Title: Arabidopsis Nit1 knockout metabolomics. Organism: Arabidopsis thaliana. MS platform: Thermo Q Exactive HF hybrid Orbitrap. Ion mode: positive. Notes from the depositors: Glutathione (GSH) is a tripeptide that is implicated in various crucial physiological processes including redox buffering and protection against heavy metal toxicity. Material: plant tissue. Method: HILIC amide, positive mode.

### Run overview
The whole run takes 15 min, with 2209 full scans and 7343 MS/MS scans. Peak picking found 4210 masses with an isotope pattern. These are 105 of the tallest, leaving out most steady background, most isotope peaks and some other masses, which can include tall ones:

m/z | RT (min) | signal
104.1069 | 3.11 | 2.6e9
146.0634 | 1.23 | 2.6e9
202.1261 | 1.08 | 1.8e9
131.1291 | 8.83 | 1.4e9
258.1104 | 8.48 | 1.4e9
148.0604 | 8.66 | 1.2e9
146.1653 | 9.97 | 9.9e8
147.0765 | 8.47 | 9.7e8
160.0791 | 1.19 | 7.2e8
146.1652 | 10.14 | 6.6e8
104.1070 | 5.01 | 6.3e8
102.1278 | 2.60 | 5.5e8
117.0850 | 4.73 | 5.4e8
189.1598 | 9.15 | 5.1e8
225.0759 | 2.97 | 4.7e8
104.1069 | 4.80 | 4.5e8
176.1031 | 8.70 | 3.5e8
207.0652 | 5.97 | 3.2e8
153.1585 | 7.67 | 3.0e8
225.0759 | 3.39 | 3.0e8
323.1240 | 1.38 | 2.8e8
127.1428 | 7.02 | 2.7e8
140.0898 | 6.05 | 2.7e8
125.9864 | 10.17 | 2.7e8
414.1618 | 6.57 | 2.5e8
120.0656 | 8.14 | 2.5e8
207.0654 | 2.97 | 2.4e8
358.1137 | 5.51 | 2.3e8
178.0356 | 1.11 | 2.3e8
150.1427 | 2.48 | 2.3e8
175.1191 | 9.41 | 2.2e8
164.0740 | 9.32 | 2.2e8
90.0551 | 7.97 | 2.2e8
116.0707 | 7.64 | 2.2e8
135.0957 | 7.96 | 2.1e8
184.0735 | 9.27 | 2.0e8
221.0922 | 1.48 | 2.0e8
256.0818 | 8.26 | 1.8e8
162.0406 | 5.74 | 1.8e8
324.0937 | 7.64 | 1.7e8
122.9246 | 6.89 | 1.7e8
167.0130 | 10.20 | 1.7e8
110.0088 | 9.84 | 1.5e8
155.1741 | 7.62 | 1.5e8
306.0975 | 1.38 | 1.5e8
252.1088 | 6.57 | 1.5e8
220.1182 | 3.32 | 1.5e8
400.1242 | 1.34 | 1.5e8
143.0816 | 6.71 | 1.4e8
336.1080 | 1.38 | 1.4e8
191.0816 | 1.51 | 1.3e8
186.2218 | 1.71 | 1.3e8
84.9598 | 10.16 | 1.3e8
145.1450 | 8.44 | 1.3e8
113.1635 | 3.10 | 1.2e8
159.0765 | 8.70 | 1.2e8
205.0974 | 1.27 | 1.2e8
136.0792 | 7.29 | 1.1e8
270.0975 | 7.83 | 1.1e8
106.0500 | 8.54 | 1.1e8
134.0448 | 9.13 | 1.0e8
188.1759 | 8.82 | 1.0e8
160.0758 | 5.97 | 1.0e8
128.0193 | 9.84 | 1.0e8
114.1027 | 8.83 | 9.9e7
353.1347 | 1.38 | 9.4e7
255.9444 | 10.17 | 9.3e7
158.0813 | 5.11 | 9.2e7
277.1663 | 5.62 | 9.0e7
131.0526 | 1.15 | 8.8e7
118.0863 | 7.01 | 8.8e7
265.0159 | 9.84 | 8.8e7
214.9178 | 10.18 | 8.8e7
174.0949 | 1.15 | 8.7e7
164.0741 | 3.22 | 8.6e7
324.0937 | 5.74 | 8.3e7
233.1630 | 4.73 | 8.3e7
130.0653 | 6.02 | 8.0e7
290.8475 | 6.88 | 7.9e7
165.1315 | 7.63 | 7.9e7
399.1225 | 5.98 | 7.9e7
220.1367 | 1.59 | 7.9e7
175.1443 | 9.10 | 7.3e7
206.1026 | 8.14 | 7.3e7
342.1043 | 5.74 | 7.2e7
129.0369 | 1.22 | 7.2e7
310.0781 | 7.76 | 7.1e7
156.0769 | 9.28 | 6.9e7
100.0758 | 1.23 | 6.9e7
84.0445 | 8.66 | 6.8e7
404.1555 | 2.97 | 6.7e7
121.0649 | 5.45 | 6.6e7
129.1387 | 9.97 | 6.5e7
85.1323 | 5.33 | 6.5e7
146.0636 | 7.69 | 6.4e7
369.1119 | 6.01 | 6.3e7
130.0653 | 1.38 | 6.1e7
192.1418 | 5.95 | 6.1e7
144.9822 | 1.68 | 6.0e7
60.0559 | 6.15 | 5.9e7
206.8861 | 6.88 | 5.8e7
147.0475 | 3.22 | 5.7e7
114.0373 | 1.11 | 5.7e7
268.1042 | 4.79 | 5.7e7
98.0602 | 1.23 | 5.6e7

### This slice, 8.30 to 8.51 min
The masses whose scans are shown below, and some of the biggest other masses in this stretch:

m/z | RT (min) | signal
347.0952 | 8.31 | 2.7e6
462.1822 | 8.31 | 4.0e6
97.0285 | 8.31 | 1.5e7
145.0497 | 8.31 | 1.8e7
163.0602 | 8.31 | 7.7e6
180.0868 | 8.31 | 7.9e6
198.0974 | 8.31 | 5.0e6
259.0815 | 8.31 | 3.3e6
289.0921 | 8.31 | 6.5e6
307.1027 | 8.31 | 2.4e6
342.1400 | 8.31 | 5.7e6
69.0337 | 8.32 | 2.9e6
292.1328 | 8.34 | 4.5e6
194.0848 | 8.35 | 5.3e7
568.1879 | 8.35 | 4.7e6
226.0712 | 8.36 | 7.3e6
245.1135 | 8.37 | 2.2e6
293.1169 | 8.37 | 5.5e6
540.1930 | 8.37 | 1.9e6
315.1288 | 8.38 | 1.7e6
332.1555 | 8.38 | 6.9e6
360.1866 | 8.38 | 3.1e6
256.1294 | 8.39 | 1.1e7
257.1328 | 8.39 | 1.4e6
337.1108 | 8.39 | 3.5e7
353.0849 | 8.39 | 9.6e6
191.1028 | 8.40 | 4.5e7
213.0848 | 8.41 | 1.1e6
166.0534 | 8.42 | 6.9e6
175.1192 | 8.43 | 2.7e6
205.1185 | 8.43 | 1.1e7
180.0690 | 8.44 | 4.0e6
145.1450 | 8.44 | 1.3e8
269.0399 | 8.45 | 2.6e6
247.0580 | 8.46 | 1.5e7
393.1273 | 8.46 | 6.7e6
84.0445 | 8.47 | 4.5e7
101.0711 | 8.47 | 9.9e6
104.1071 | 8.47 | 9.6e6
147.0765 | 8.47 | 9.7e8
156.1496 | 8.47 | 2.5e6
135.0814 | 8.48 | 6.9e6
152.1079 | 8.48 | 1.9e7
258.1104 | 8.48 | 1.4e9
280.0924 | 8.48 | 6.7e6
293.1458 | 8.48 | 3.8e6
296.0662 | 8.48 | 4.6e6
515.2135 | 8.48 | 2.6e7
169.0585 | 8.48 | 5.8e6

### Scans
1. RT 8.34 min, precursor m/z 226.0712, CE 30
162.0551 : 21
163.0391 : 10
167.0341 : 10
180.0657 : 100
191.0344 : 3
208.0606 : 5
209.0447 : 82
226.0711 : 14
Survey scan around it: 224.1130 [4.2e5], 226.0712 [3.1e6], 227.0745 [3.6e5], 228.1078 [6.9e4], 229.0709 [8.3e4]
The ion is C10H12NO5+.
Peaks: 162.0551: C9H8NO2+; 163.0391: C9H7O3+; 167.0341: C8H7O4+; 180.0657: C9H10NO3+; 208.0606: C10H10NO4+; 209.0447: C10H9O5+; 226.0711: precursor

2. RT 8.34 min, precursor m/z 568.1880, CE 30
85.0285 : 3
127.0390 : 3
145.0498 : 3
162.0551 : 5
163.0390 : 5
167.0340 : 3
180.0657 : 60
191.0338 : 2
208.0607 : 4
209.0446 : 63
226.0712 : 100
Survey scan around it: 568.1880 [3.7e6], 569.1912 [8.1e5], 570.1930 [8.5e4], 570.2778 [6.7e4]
Tentative composition C22H34NO16+.
Peaks: 162.0551: C9H8NO2+; 163.0390: C9H7O3+; 180.0657: C9H10NO3+; 208.0607: C10H10NO4+; 209.0446: C10H9O5+; 226.0712: C10H12NO5+

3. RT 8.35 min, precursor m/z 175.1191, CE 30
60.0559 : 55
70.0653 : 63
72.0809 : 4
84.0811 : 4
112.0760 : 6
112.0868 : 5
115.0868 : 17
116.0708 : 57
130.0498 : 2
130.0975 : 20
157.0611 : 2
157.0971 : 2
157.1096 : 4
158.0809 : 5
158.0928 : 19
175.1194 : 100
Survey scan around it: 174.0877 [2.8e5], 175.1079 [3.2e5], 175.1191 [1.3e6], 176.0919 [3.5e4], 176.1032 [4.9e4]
Neutral formula C6H14N4O2 ([M+H]+); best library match Arginine, SMILES NC(N)=NCCCC(N)C(=O)O.
Peaks: 70.0653: C4H8N+; 72.0809: C4H10N+; 112.0868: C5H10N3+; 115.0868: C5H11N2O+; 116.0708: C5H10NO2+; 130.0975: C5H12N3O+; 158.0928: C6H12N3O2+; 175.1194: precursor

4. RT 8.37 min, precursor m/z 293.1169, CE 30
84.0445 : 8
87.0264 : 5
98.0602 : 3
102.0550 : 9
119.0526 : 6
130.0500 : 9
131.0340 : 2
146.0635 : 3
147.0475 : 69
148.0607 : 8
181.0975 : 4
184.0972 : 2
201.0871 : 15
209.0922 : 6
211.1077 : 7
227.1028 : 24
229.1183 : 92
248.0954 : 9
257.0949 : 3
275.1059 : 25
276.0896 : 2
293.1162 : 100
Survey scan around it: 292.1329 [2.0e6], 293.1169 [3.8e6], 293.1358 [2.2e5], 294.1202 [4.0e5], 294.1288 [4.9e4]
Ion C11H21N2O5S+, likely [M+H]+ of C11H20N2O5S; structure open. Likely class: Carboxylic acids and derivatives.
Peaks: 84.0445: C4H6NO+; 87.0264: C4H7S+; 102.0550: C4H8NO2+; 119.0526: C5H11OS+; 130.0500: C5H8NO3+; 147.0475: C6H11O2S+; 148.0607: C5H10NO4+; 181.0975: C9H13N2O2+; 201.0871: C8H13N2O4+; 209.0922: C10H13N2O3+; 211.1077: C10H15N2O3+; 227.1028: C10H15N2O4+; 229.1183: C10H17N2O4+; 248.0954: C10H18NO4S+; 275.1059: C11H19N2O4S+; 293.1162: precursor

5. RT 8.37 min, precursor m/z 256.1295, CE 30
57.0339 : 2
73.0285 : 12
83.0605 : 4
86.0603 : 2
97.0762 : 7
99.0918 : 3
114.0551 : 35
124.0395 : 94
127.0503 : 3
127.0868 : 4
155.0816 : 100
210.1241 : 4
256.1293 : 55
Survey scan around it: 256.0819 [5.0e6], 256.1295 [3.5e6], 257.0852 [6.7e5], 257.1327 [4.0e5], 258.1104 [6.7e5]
The ion is C11H18N3O4+. Likely class: Carboxylic acids and derivatives.
Peaks: 73.0285: C3H5O2+; 97.0762: C5H9N2+; 114.0551: C5H8NO2+; 124.0395: C6H6NO2+; 155.0816: C7H11N2O2+; 256.1293: precursor

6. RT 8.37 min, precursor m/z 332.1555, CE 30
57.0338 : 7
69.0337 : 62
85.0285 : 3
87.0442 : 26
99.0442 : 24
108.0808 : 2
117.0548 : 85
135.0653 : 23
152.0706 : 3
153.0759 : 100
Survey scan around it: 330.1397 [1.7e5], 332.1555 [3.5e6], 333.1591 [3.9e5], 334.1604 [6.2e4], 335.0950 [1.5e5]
Level 3: related to the [M+NH4]+ ion of maltitol, OCC(O)C(O)C(OC1OC(CO)C(O)C(O)C1O)C(O)CO, with -CH2O (-30.0106 Da). (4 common, 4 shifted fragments) Formula C11H22O10, [M+NH4]+. Treat the relationship as a lead only.
Peaks: 57.0338: C3H5O+; 69.0337: C4H5O+; 85.0285: C4H5O2+; 87.0442: C4H7O2+; 99.0442: C5H7O2+; 117.0548: C5H9O3+; 135.0653: C5H11O4+; 153.0759: C5H13O5+

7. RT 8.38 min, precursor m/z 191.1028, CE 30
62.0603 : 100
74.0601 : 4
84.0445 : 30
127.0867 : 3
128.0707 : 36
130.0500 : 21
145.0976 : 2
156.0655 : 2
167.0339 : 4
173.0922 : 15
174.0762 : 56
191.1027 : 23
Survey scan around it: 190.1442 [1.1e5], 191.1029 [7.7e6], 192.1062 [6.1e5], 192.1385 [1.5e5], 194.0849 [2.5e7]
[M+H]+ of C7H14N2O4; best candidate, uncertain: n5-(2-hydroxyethyl)-l-glutamine, NC(CCC(=O)NCCO)C(=O)O. Likely class: Carboxylic acids and derivatives.
Candidates for C7H14N2O4 [M+H]+, with the chance of each: 65% n5-(2-hydroxyethyl)-l-glutamine, NC(CCC(=O)NCCO)C(=O)O; 12% 2-amino-5-(2-aminoethoxy)-5-oxopentanoic acid, NCCOC(=O)CCC(N)C(=O)O; 23% something else
Peaks: 62.0603: C2H8NO+; 74.0601: C3H8NO+; 84.0445: C4H6NO+; 128.0707: C6H10NO2+; 130.0500: C5H8NO3+; 173.0922: C7H13N2O3+; 174.0762: C7H12NO4+; 191.1027: precursor

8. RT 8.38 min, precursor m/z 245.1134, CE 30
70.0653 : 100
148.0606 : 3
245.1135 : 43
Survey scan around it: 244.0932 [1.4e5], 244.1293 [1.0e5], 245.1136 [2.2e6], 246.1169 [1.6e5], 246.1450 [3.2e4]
Likely Prolylglutamic acid, O=C(O)CCC(NC(=O)C1CCCN1)C(=O)O or a close isomer (C10H16N2O5, [M+H]+). Likely class: Carboxylic acids and derivatives.
Peaks: 70.0653: C4H8N+; 245.1135: precursor

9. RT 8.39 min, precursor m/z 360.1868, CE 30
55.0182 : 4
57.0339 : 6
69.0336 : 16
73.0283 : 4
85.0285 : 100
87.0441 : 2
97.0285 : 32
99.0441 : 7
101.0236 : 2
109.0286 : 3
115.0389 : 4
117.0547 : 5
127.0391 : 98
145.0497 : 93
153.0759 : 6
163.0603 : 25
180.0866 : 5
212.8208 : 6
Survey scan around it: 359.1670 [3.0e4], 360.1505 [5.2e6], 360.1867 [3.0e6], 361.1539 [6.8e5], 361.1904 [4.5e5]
Ion C13H30NO10+, likely [M+NH4]+ of C13H26O10; structure open. The spectrum may be mixed.
Peaks: 55.0182: C3H3O+; 57.0339: C3H5O+; 69.0336: C4H5O+; 85.0285: C4H5O2+; 97.0285: C5H5O2+; 99.0441: C5H7O2+; 115.0389: C5H7O3+; 117.0547: C5H9O3+; 127.0391: C6H7O3+; 145.0497: C6H9O4+; 153.0759: C5H13O5+; 163.0603: C6H11O5+; 180.0866: C6H14NO5+

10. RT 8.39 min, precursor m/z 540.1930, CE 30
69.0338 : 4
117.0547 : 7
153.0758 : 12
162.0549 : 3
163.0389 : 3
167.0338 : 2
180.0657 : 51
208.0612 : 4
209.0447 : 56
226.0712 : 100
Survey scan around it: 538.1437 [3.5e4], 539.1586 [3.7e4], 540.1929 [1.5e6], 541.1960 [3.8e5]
The ion is C21H34NO15+.
Peaks: 69.0338: C4H5O+; 117.0547: C5H9O3+; 153.0758: C5H13O5+; 180.0657: C9H10NO3+; 208.0612: C10H10NO4+; 209.0447: C10H9O5+; 226.0712: C10H12NO5+

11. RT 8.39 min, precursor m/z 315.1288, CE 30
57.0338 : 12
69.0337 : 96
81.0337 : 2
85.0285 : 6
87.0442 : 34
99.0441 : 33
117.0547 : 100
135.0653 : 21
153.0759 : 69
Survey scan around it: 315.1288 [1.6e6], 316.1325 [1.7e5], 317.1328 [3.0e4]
Appears at about the same time as scan 6, and together they fit one molecule, C11H22O10, as [M+NH4]+ there and [M+H]+ here. That would make the ion C11H23O10+.
Peaks: 57.0338: C3H5O+; 69.0337: C4H5O+; 81.0337: C5H5O+; 85.0285: C4H5O2+; 87.0442: C4H7O2+; 99.0441: C5H7O2+; 117.0547: C5H9O3+; 135.0653: C5H11O4+; 153.0759: C5H13O5+

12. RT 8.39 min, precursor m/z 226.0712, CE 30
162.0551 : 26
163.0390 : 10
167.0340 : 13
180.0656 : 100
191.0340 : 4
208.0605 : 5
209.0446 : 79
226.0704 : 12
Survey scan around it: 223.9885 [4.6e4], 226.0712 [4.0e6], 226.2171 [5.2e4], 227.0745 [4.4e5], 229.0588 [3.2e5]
Elutes with scan 2, which has this ion among its fragments, so it may be a piece broken off in the ion source. Without that clue: The ion is C10H12NO5+. Likely class: Carboxylic acids and derivatives.
Peaks: 162.0551: C9H8NO2+; 163.0390: C9H7O3+; 167.0340: C8H7O4+; 180.0656: C9H10NO3+; 208.0605: C10H10NO4+; 209.0446: C10H9O5+; 226.0704: precursor

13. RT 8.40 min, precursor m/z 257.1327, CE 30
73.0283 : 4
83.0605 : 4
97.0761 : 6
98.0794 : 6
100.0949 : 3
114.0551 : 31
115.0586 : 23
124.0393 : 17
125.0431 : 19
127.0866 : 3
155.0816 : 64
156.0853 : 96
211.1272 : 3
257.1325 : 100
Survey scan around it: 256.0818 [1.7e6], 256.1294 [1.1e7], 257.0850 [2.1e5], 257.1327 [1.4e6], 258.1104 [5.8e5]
The ion is C11H18N3O4+. Likely class: Carboxylic acids and derivatives. The selected precursor is its M+1 isotope peak.

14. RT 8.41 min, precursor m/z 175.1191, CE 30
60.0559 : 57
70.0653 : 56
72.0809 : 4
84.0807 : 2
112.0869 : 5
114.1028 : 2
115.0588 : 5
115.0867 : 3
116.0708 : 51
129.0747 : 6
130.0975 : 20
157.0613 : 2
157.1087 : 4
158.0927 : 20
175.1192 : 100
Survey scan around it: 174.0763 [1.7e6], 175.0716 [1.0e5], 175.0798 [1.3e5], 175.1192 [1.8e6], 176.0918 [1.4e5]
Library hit: Arginine; C6H14N4O2; [M+H]+; N(CCCC(N)C(=O)O)=C(N)N. Belongs to Organic acids and derivatives > Carboxylic acids and derivatives.
Peaks: 70.0653: C4H8N+; 72.0809: C4H10N+; 112.0869: C5H10N3+; 114.1028: C5H12N3+; 115.0867: C5H11N2O+; 116.0708: C5H10NO2+; 130.0975: C5H12N3O+; 157.1087: C6H13N4O+; 158.0927: C6H12N3O2+; 175.1192: precursor

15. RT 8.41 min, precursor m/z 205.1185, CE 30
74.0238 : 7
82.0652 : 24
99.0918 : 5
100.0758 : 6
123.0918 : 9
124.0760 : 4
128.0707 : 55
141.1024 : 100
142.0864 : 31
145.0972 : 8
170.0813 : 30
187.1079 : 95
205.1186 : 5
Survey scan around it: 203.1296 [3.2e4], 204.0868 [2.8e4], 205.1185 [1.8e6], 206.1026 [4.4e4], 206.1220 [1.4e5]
Ion C8H17N2O4+, likely [M+H]+ of C8H16N2O4; structure open. Likely class: Carboxylic acids and derivatives.
Candidates for C8H16N2O4 [M+H]+, with the chance of each: 33% N6-Acetyl-5S-hydroxy-lysine, CC(=O)NCC(O)CCC(N)C(=O)O; 67% something else
Peaks: 74.0238: C2H4NO2+; 82.0652: C5H8N+; 99.0918: C5H11N2+; 100.0758: C5H10NO+; 123.0918: C7H11N2+; 128.0707: C6H10NO2+; 141.1024: C7H13N2O+; 142.0864: C7H12NO2+; 145.0972: C6H13N2O2+; 170.0813: C8H12NO3+; 187.1079: C8H15N2O3+; 205.1186: precursor

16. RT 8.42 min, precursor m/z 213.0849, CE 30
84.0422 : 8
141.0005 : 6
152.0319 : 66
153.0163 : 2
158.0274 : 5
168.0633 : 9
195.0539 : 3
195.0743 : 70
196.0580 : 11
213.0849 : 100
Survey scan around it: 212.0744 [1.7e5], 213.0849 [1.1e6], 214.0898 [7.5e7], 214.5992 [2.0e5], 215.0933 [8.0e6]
Elutes with scan 7, and the two masses fit one molecule, C7H14N2O4, as [M+H]+ there and [M+Na]+ here. From this scan alone: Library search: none. No confident formula. Neutral losses: NH3 to 196.0580, H2O to 195.0743, CH3NO to 168.0633, C5H7NO3 to 84.0422.

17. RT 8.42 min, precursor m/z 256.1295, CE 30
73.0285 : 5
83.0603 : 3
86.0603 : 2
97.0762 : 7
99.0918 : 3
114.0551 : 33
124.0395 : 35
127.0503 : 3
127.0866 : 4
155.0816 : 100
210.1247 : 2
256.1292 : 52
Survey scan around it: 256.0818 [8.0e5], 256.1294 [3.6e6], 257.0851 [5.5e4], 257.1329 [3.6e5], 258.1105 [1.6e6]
The ion is C11H18N3O4+. Likely class: Carboxylic acids and derivatives.
Peaks: 73.0285: C3H5O2+; 97.0762: C5H9N2+; 114.0551: C5H8NO2+; 124.0395: C6H6NO2+; 155.0816: C7H11N2O2+; 256.1292: precursor

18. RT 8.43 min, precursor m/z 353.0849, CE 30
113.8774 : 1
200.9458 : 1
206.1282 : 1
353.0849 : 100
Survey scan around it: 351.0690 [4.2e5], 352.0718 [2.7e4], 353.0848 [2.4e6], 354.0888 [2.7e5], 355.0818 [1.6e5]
Elutes with scan 6, and together they fit one molecule, C11H22O10, as [M+NH4]+ there and [M+K]+ here. That would make the ion C11H22KO10+.

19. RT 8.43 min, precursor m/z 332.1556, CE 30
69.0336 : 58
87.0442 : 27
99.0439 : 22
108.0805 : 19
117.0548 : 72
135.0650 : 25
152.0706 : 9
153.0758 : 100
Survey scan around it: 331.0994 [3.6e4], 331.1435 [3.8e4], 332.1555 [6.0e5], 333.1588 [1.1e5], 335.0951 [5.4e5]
The ion is C11H26NO10+.
Peaks: 69.0336: C4H5O+; 87.0442: C4H7O2+; 99.0439: C5H7O2+; 117.0548: C5H9O3+; 135.0650: C5H11O4+; 152.0706: C8H10NO2+; 153.0758: C5H13O5+

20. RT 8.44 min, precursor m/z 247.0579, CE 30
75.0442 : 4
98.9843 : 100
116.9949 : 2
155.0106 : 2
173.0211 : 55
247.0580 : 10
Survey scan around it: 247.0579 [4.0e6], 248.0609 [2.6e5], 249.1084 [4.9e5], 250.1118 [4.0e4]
Likely glycero-3-phospho-(1'-glycerol), O=P(O)(OCC(O)CO)OCC(O)CO (C6H15O8P, [M+H]+).
Candidates for C6H15O8P [M+H]+, with the chance of each: 72% glycero-3-phospho-(1'-glycerol), O=P(O)(OCC(O)CO)OCC(O)CO; 4% O=P(O)(OCC(O)CO)OC(CO)CO; 24% something else
Peaks: 75.0442: C3H7O2+; 98.9843: H4O4P+; 173.0211: C3H10O6P+; 247.0580: precursor

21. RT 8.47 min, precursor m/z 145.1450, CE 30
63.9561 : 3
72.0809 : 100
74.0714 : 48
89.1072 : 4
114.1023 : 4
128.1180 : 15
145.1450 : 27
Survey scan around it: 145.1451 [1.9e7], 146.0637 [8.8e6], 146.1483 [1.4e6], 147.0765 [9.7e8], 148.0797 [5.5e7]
Ion C6H17N4+, likely [M+H]+ of C6H16N4; structure open.
Candidates for C6H16N4 [M+H]+, with the chance of each: 34% N6-Methylagmatine, CNC(=N)NCCCCN; 66% something else
Peaks: 72.0809: C4H10N+; 114.1023: C5H12N3+; 128.1180: C6H14N3+; 145.1450: precursor

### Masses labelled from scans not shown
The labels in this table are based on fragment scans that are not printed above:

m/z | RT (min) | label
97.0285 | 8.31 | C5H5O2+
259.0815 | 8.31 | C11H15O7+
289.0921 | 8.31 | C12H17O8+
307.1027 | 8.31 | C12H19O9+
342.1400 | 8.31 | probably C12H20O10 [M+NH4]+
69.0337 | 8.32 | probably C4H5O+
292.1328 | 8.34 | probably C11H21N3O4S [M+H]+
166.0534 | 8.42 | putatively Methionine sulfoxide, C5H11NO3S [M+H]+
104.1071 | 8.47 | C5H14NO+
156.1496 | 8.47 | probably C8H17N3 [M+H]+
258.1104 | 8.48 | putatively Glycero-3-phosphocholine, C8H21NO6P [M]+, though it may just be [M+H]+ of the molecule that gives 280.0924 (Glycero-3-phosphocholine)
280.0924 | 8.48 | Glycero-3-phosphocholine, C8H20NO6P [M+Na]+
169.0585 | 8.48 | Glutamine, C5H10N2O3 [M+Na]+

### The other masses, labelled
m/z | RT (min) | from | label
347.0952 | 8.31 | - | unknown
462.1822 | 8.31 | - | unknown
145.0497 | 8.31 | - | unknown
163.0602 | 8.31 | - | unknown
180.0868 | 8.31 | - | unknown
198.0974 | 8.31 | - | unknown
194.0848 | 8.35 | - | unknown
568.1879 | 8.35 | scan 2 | tentatively C22H34NO16+
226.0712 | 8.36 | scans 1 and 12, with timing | C10H12NO5+, probably an in-source fragment of the molecule that gives 568.1879 (tentatively C22H34NO16+)
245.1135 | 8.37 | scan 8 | likely Prolylglutamic acid or an isomer, C10H16N2O5 [M+H]+
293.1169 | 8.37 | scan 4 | probably C11H20N2O5S [M+H]+
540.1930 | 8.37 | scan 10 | C21H34NO15+
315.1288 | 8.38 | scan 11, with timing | probably [M+H]+ of the molecule that gives 332.1555 (C11H22O10)
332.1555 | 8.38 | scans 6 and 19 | probably C11H22O10 [M+NH4]+
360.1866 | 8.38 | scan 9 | probably C13H26O10 [M+NH4]+ (the spectrum may be mixed)
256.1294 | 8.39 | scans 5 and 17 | C11H18N3O4+
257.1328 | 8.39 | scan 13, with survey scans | probably an isotope peak of 256.1294
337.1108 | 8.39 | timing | probably [M+Na]+ of the molecule that gives 332.1555 (C11H22O10)
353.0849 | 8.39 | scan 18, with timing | probably [M+K]+ of the molecule that gives 332.1555 (C11H22O10)
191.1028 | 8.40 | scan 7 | tentatively n5-(2-hydroxyethyl)-l-glutamine, C7H14N2O4 [M+H]+
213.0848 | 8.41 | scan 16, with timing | probably [M+Na]+ of the molecule that gives 191.1028 (tentatively n5-(2-hydroxyethyl)-l-glutamine)
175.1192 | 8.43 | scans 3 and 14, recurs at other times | putatively Arginine, C6H14N4O2 [M+H]+ (perhaps background, or a peak's tail)
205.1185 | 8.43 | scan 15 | probably C8H16N2O4 [M+H]+
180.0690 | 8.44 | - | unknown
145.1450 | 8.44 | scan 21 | probably C6H16N4 [M+H]+
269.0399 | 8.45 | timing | probably [M+Na]+ of the molecule that gives 247.0580 (likely glycero-3-phospho-(1'-glycerol))
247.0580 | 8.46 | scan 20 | likely glycero-3-phospho-(1'-glycerol), C6H15O8P [M+H]+
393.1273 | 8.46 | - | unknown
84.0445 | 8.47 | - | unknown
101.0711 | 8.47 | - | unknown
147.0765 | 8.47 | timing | probably [M+H]+ of the molecule that gives 169.0585 (Glutamine)
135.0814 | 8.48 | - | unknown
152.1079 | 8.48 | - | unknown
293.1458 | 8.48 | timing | probably [2M+H]+ of the molecule that gives 169.0585 (Glutamine)
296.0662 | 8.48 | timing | probably [M+K]+ of the molecule that gives 280.0924 (Glycero-3-phosphocholine)
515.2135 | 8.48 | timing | probably [2M+H]+ of the molecule that gives 280.0924 (Glycero-3-phosphocholine)

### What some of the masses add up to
- At 8.38 min, 4 masses probably come from one molecule, C11H22O10: 332.1555 [M+NH4]+, 315.1288 [M+H]+, 337.1108 [M+Na]+ and 353.0849 [M+K]+.
- At 8.40 min, 2 masses probably come from one molecule, tentatively n5-(2-hydroxyethyl)-l-glutamine (C7H14N2O4): 191.1028 [M+H]+ and 213.0848 [M+Na]+.
- At 8.46 min, 2 masses probably come from one molecule, likely glycero-3-phospho-(1'-glycerol) (C6H15O8P): 247.0580 [M+H]+ and 269.0399 [M+Na]+.
- At 8.48 min, 3 masses probably come from one molecule, Glycero-3-phosphocholine (C8H20NO6P): 280.0924 [M+Na]+, 296.0662 [M+K]+ and 515.2135 [2M+H]+.
- At 8.48 min, 3 masses probably come from one molecule, Glutamine (C5H10N2O3): 169.0585 [M+Na]+, 147.0765 [M+H]+ and 293.1458 [2M+H]+.